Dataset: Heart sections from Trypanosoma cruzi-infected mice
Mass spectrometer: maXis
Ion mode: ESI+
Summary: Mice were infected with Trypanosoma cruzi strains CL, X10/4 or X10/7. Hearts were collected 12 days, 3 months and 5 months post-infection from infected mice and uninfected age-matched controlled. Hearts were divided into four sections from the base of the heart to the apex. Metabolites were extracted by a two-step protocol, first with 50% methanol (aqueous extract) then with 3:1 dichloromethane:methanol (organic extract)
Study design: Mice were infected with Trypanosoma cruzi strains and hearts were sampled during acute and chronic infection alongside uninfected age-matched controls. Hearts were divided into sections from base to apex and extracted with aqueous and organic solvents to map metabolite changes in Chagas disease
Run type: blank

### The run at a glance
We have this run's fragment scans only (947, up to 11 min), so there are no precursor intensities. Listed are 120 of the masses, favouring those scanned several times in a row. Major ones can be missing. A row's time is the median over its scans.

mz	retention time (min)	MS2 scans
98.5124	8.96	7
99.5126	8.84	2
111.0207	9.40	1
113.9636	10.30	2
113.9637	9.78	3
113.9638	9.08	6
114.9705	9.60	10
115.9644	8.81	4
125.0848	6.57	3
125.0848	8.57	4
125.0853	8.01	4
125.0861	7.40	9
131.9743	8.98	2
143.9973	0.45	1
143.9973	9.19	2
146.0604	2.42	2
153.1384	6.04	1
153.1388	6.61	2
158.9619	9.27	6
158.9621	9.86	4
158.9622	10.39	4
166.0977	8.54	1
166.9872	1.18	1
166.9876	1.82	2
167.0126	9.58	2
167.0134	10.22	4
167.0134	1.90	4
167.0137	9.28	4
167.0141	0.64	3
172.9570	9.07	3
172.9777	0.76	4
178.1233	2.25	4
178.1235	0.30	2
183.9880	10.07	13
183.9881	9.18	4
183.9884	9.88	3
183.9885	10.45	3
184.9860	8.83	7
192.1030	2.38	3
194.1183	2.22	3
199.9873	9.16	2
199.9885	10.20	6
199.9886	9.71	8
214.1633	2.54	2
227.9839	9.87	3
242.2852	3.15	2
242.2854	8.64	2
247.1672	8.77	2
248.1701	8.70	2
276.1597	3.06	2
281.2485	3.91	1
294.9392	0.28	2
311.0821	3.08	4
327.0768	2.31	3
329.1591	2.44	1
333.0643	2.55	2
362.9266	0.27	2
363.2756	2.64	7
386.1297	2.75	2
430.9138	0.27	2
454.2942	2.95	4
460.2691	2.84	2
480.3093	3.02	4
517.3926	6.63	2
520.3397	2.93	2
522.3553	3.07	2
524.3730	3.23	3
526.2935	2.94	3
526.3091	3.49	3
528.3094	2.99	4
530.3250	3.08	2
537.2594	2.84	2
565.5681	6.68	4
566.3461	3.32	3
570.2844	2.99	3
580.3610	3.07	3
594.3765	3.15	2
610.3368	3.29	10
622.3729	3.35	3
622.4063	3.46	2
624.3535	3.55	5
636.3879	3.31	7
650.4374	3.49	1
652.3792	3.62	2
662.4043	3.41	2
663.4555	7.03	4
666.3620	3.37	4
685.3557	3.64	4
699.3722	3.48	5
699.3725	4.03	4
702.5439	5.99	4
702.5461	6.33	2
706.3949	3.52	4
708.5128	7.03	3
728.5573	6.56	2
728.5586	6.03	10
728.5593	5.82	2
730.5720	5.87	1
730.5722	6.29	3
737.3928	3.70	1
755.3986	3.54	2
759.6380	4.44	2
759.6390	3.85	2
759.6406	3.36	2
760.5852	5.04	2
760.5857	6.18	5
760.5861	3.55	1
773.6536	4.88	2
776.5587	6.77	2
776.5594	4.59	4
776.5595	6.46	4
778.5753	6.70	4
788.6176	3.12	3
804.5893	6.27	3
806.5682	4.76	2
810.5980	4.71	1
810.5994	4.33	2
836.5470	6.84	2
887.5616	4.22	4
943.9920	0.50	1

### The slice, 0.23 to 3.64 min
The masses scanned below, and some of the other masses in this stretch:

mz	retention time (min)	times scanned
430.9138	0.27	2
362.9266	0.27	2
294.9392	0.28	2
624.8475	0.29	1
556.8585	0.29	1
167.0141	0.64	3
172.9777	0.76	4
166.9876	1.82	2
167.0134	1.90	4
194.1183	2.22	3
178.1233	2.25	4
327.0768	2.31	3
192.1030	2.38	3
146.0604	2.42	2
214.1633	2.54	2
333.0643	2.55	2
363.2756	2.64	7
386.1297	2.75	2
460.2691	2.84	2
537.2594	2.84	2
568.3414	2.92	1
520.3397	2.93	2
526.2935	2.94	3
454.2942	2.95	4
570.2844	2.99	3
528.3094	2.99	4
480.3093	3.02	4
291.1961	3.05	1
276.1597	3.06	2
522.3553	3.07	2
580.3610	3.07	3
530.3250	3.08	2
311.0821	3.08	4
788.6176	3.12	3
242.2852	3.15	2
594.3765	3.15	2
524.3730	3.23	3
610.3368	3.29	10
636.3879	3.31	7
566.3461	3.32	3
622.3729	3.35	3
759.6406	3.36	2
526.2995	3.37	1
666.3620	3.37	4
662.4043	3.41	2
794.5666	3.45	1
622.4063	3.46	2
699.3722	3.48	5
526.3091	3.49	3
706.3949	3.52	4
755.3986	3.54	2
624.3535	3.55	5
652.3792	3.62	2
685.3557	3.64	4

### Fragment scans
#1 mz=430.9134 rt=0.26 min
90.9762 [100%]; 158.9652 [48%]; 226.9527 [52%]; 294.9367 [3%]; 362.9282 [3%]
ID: Likely salt cluster ion.

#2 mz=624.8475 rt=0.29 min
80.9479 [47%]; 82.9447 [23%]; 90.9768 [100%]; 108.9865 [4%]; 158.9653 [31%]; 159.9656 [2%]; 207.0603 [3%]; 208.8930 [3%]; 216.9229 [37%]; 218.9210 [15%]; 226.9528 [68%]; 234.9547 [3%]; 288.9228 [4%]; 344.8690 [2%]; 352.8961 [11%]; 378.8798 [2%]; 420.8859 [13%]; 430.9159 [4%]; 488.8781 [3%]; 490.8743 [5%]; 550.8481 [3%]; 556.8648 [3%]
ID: Likely inorganic or metal-containing ion.

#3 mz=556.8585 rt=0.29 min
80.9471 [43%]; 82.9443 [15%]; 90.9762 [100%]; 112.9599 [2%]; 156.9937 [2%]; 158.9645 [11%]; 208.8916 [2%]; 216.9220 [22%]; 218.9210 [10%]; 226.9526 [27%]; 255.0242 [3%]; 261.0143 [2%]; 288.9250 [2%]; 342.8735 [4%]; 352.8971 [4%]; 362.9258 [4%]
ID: Likely inorganic or metal-containing ion.

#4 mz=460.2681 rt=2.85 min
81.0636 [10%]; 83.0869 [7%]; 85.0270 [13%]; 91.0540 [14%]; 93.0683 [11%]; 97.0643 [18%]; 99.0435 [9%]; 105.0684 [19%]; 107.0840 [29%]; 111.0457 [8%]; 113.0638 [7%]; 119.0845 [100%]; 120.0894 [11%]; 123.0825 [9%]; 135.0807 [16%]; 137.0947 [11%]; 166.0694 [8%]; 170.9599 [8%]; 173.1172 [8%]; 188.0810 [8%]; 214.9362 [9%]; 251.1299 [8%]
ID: The ion is C26H38NO6+. This scan alone may not settle the call.

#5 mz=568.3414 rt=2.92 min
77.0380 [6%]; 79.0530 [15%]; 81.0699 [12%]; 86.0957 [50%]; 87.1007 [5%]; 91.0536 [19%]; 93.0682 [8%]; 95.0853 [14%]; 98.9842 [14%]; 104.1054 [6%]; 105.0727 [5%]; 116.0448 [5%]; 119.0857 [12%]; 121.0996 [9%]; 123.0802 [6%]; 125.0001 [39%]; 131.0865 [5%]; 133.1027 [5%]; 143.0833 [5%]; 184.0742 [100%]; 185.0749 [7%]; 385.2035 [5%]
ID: Likely the lipid LPC 22:6 (C30H50NO7P, [M+H]+). This scan alone may not settle the call.

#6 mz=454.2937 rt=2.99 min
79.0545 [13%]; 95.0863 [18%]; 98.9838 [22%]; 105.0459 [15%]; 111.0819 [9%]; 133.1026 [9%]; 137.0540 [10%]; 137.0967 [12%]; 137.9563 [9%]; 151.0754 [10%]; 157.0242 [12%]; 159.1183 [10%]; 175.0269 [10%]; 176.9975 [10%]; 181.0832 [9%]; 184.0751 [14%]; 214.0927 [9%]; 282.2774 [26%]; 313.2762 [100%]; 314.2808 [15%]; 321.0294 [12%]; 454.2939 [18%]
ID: Precursor loses C2H8NO4P to 313.2762. Assigned ions: 313.2762 C19H37O3+, 282.2774 C18H36NO+. Best ion formula, uncertain: C21H45NO7P+. Class: Glycerophospholipids.

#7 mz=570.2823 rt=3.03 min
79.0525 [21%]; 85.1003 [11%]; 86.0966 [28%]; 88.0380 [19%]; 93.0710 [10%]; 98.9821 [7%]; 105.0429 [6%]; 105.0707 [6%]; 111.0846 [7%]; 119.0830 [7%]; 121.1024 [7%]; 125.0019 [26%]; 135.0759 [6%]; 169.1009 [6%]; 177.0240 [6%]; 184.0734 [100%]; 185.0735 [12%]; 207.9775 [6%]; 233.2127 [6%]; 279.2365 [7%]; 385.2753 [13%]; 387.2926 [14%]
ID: A weak lead: LPS 22:6, C28H44NO9P, [M+H]+. This spectrum alone may not be enough to confirm it.

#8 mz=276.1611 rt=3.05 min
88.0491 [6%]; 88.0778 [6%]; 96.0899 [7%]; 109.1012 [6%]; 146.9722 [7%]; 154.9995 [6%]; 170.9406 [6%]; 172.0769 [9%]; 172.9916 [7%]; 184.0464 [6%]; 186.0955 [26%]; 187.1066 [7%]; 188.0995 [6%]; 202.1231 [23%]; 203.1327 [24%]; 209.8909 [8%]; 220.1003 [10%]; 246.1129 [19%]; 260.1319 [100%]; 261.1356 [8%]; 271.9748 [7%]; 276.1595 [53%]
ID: Best ion formula, uncertain: C16H22NO3+. This scan alone may not settle the call. Some main peaks are unassigned, so the spectrum may be mixed.

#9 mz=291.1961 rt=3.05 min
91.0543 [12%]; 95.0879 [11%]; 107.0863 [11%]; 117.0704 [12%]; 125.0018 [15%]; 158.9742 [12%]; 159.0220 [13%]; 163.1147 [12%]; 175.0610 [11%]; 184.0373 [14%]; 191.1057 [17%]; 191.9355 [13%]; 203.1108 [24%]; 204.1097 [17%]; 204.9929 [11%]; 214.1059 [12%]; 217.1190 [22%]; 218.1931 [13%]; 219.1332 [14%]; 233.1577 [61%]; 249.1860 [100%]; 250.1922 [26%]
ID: Precursor loses C2H2O to 249.1860. Low-mass fragments fit 117.0704 C9H9+, 107.0863 C8H11+, 91.0543 C7H7+. Formula: undetermined. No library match.

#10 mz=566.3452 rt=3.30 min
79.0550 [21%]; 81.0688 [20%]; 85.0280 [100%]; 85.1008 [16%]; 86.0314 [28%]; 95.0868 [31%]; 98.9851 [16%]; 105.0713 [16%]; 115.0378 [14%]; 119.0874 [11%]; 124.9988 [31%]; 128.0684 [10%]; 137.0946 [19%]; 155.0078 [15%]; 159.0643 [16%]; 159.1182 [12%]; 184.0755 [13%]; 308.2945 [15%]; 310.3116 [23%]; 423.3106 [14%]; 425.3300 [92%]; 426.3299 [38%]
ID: The ion is C27H53NO9P+. Class: Glycerophospholipids. This scan alone may not settle the call.

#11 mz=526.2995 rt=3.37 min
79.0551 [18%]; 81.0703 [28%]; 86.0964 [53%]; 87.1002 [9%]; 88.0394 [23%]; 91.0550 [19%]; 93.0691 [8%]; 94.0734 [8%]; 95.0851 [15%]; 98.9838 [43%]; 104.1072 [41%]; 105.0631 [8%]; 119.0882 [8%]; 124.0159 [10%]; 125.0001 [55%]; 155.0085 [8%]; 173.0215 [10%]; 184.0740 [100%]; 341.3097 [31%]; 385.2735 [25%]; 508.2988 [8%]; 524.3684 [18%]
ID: Low-mass fragments fit 104.1072 C5H14NO+, 91.0550 C7H7+, 88.0394 C3H6NO2+, 86.0964 C5H12N+, 81.0703 C6H9+. Commonly read as 104.1072 (choline), 91.0550 (benzyl or tropylium), though other structures fit. Tentative formulas, best first: C25H45NNaO9+, score 0.12. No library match.

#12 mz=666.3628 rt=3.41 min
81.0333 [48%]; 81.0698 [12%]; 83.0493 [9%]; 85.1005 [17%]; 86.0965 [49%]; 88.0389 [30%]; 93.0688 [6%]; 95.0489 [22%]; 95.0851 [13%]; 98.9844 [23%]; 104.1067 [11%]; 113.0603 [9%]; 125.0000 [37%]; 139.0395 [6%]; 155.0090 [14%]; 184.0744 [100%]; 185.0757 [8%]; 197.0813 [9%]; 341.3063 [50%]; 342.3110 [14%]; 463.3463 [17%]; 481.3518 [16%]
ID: A weak lead: PS 25:2;O2, C31H56NO12P, [M+H]+.

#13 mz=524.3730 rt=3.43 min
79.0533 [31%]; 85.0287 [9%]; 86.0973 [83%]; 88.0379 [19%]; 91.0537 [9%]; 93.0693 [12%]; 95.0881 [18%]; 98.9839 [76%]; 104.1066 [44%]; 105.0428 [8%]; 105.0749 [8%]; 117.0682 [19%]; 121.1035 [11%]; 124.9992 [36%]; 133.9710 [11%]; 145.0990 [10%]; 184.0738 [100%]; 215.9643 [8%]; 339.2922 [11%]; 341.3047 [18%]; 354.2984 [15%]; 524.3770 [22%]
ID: lysophosphatidylcholine; LPC 18:0; C26H54NO7P; [M+H]+.

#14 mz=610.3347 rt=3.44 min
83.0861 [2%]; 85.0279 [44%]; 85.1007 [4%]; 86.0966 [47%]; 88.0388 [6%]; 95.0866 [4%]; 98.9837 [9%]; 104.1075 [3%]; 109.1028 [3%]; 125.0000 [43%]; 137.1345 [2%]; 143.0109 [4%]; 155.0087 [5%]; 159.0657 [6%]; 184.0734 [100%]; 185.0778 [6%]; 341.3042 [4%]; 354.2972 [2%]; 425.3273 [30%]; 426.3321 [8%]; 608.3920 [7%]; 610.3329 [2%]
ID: Peaks explained: 425.3273 C25H45O5+, 86.0966 C5H12N+, 85.0279 C4H5O2+. A weak lead: PS 22:1;O, C28H52NO11P, [M+H]+.

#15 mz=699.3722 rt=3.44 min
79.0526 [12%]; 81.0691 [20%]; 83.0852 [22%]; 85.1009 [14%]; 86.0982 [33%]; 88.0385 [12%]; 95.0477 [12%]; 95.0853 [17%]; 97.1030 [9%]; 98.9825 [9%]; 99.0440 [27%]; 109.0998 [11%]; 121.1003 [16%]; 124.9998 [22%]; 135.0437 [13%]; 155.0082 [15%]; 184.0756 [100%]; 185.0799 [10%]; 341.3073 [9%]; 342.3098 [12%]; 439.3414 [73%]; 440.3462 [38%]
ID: Low-mass fragments fit 88.0385 C3H6NO2+, 85.1009 C6H13+, 83.0852 C6H11+. Tentative formulas, best first: C41H49F2N4O4+, score 0.45; C38H50F3N4O5+, score 0.43. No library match.

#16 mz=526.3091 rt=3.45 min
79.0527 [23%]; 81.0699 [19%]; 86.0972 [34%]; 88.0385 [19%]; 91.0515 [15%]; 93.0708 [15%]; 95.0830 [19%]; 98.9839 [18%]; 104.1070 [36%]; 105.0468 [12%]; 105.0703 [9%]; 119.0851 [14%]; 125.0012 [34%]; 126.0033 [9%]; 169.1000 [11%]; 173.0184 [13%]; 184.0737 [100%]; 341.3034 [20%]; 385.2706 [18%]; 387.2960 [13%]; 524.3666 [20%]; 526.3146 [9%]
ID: Likely the lipid LPS 18:0 (C24H48NO9P, [M+H]+). This scan alone may not settle the call.

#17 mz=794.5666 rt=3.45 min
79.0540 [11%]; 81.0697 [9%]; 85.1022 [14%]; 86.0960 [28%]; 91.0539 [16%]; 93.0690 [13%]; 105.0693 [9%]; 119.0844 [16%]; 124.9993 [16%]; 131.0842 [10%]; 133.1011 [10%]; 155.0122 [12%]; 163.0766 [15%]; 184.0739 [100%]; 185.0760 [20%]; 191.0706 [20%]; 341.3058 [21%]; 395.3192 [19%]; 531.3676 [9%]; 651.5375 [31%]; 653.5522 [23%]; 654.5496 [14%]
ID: Precursor loses C2H8NO4P to 653.5522. Best ion formula, uncertain: C45H81NO8P+. Class: Glycerophospholipids.

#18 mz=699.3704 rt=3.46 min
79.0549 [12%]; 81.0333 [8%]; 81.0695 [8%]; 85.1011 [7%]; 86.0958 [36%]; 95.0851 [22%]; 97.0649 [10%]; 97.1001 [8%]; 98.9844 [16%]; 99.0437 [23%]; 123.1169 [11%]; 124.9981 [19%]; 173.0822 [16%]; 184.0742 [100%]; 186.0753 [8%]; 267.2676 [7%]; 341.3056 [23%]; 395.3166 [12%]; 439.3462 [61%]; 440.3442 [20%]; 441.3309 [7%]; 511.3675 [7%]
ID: Low-mass fragments fit 123.1169 C9H15+, 97.1001 C7H13+, 86.0958 C5H12N+, 85.1011 C6H13+, 79.0549 C6H7+. Formula: undetermined. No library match.

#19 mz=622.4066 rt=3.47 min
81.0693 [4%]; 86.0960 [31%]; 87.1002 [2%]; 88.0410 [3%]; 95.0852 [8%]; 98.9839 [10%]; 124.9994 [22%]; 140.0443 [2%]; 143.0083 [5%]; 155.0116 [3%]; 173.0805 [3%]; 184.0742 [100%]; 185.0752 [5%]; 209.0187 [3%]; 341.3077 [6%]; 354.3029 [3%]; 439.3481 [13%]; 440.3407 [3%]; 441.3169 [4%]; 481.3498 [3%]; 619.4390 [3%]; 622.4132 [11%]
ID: Peaks explained: 98.9839 H4O4P+, 95.0852 C7H11+, 86.0960 C5H12N+. C31H61NO9P+; most likely C31H61NO9P as [M]+. No structure assigned. Class: Glycerophospholipids.

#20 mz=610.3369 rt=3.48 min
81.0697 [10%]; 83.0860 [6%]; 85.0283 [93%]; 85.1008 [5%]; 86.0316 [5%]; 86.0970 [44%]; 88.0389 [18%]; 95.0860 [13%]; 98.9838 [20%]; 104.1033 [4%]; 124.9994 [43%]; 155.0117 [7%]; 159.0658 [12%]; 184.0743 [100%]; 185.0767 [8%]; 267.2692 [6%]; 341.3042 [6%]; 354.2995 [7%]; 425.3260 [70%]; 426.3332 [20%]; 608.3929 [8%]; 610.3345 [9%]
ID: A weak lead: PS 22:1;O, C28H52NO11P, [M+H]+. This scan alone may not settle the call.

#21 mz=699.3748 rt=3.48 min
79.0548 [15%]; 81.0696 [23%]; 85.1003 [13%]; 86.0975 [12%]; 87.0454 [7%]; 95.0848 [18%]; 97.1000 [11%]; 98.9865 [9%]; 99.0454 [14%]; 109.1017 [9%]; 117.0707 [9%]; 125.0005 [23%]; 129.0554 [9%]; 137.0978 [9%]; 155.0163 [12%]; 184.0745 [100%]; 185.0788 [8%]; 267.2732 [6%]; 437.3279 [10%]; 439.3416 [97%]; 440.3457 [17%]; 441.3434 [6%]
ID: Low-mass fragments fit 99.0454 C5H7O2+, 97.1000 C7H13+, 86.0975 C5H12N+, 85.1003 C6H13+, 79.0548 C6H7+. Tentative formulas, best first: C41H49F2N4O4+, score 0.35; C38H50F3N4O5+, score 0.32. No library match.

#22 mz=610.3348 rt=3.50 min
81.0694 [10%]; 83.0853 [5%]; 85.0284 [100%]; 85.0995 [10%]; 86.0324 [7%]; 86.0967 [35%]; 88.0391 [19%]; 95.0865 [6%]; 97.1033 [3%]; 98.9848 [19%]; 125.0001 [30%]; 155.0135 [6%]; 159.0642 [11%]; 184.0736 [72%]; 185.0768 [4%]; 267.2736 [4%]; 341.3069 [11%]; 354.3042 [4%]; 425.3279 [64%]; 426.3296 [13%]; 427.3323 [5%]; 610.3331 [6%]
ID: Assigned product ions: 425.3279 C25H45O5+, 159.0642 C7H11O4+, 98.9848 H4O4P+, 88.0391 C3H6NO2+, 86.0967 C5H12N+, 85.0284 C4H5O2+. A weak lead: PS 22:1;O, C28H52NO11P, [M+H]+.

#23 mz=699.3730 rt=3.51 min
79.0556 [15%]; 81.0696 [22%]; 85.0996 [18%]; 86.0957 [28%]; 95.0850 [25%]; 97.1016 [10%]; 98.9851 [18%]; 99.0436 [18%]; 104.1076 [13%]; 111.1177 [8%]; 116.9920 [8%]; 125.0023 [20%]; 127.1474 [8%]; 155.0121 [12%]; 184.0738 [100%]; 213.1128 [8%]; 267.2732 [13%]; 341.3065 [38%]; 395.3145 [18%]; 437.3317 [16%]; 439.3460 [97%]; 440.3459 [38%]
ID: Low-mass fragments fit 111.1177 C8H15+, 104.1076 C5H14NO+, 97.1016 C7H13+, 86.0957 C5H12N+, 79.0556 C6H7+. Formula: undetermined. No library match.

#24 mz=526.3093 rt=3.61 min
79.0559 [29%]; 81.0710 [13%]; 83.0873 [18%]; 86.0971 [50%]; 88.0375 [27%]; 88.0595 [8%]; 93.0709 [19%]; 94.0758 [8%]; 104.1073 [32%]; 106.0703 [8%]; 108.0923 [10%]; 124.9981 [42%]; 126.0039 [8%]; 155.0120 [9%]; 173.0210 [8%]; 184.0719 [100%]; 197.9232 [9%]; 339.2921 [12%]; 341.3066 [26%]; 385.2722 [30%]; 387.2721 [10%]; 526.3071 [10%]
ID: Likely the lipid LPS 18:0 (C24H48NO9P, [M+H]+). This scan alone may not settle the call.

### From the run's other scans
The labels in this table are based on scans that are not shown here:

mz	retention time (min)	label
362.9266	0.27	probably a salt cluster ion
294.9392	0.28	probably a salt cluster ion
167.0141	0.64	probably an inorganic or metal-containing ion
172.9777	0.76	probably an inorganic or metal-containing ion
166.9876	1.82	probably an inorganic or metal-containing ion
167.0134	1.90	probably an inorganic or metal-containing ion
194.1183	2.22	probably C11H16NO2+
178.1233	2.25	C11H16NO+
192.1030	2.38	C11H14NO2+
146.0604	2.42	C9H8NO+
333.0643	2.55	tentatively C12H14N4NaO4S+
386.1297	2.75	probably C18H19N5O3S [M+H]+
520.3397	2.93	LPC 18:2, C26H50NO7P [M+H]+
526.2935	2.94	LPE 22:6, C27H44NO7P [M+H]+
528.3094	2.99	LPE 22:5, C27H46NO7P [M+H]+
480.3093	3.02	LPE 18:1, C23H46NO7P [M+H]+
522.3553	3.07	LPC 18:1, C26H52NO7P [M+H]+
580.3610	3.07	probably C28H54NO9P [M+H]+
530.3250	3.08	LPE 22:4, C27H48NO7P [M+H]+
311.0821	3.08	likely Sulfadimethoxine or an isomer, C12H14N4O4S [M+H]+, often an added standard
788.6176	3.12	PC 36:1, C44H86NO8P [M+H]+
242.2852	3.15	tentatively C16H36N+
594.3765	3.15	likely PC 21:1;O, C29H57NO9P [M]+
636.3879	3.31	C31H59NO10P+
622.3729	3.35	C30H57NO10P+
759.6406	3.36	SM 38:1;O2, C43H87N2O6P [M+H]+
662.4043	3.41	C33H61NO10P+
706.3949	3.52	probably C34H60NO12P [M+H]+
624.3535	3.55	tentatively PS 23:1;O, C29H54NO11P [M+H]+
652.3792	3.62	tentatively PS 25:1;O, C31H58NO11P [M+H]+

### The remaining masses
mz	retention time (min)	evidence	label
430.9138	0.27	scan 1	probably a salt cluster ion
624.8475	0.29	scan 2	probably an inorganic or metal-containing ion
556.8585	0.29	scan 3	probably an inorganic or metal-containing ion
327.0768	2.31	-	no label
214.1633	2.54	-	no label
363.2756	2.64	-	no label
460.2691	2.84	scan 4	probably C26H38NO6+
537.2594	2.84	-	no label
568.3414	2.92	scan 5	likely LPC 22:6, C30H50NO7P [M+H]+
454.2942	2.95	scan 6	tentatively C21H45NO7P+
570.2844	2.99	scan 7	tentatively LPS 22:6, C28H44NO9P [M+H]+
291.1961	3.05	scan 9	no label
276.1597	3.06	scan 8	tentatively C16H22NO3+ (the spectrum may be mixed)
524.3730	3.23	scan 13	LPC 18:0, C26H54NO7P [M+H]+
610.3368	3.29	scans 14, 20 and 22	tentatively PS 22:1;O, C28H52NO11P [M+H]+
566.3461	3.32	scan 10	probably C27H53NO9P+
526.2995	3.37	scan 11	no label
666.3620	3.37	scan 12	tentatively PS 25:2;O2, C31H56NO12P [M+H]+
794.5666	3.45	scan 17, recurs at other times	tentatively C45H81NO8P+ (perhaps background, or a peak's tail)
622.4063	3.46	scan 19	probably C31H61NO9P [M]+
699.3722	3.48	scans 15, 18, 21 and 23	no label
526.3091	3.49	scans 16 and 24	likely LPS 18:0, C24H48NO9P [M+H]+
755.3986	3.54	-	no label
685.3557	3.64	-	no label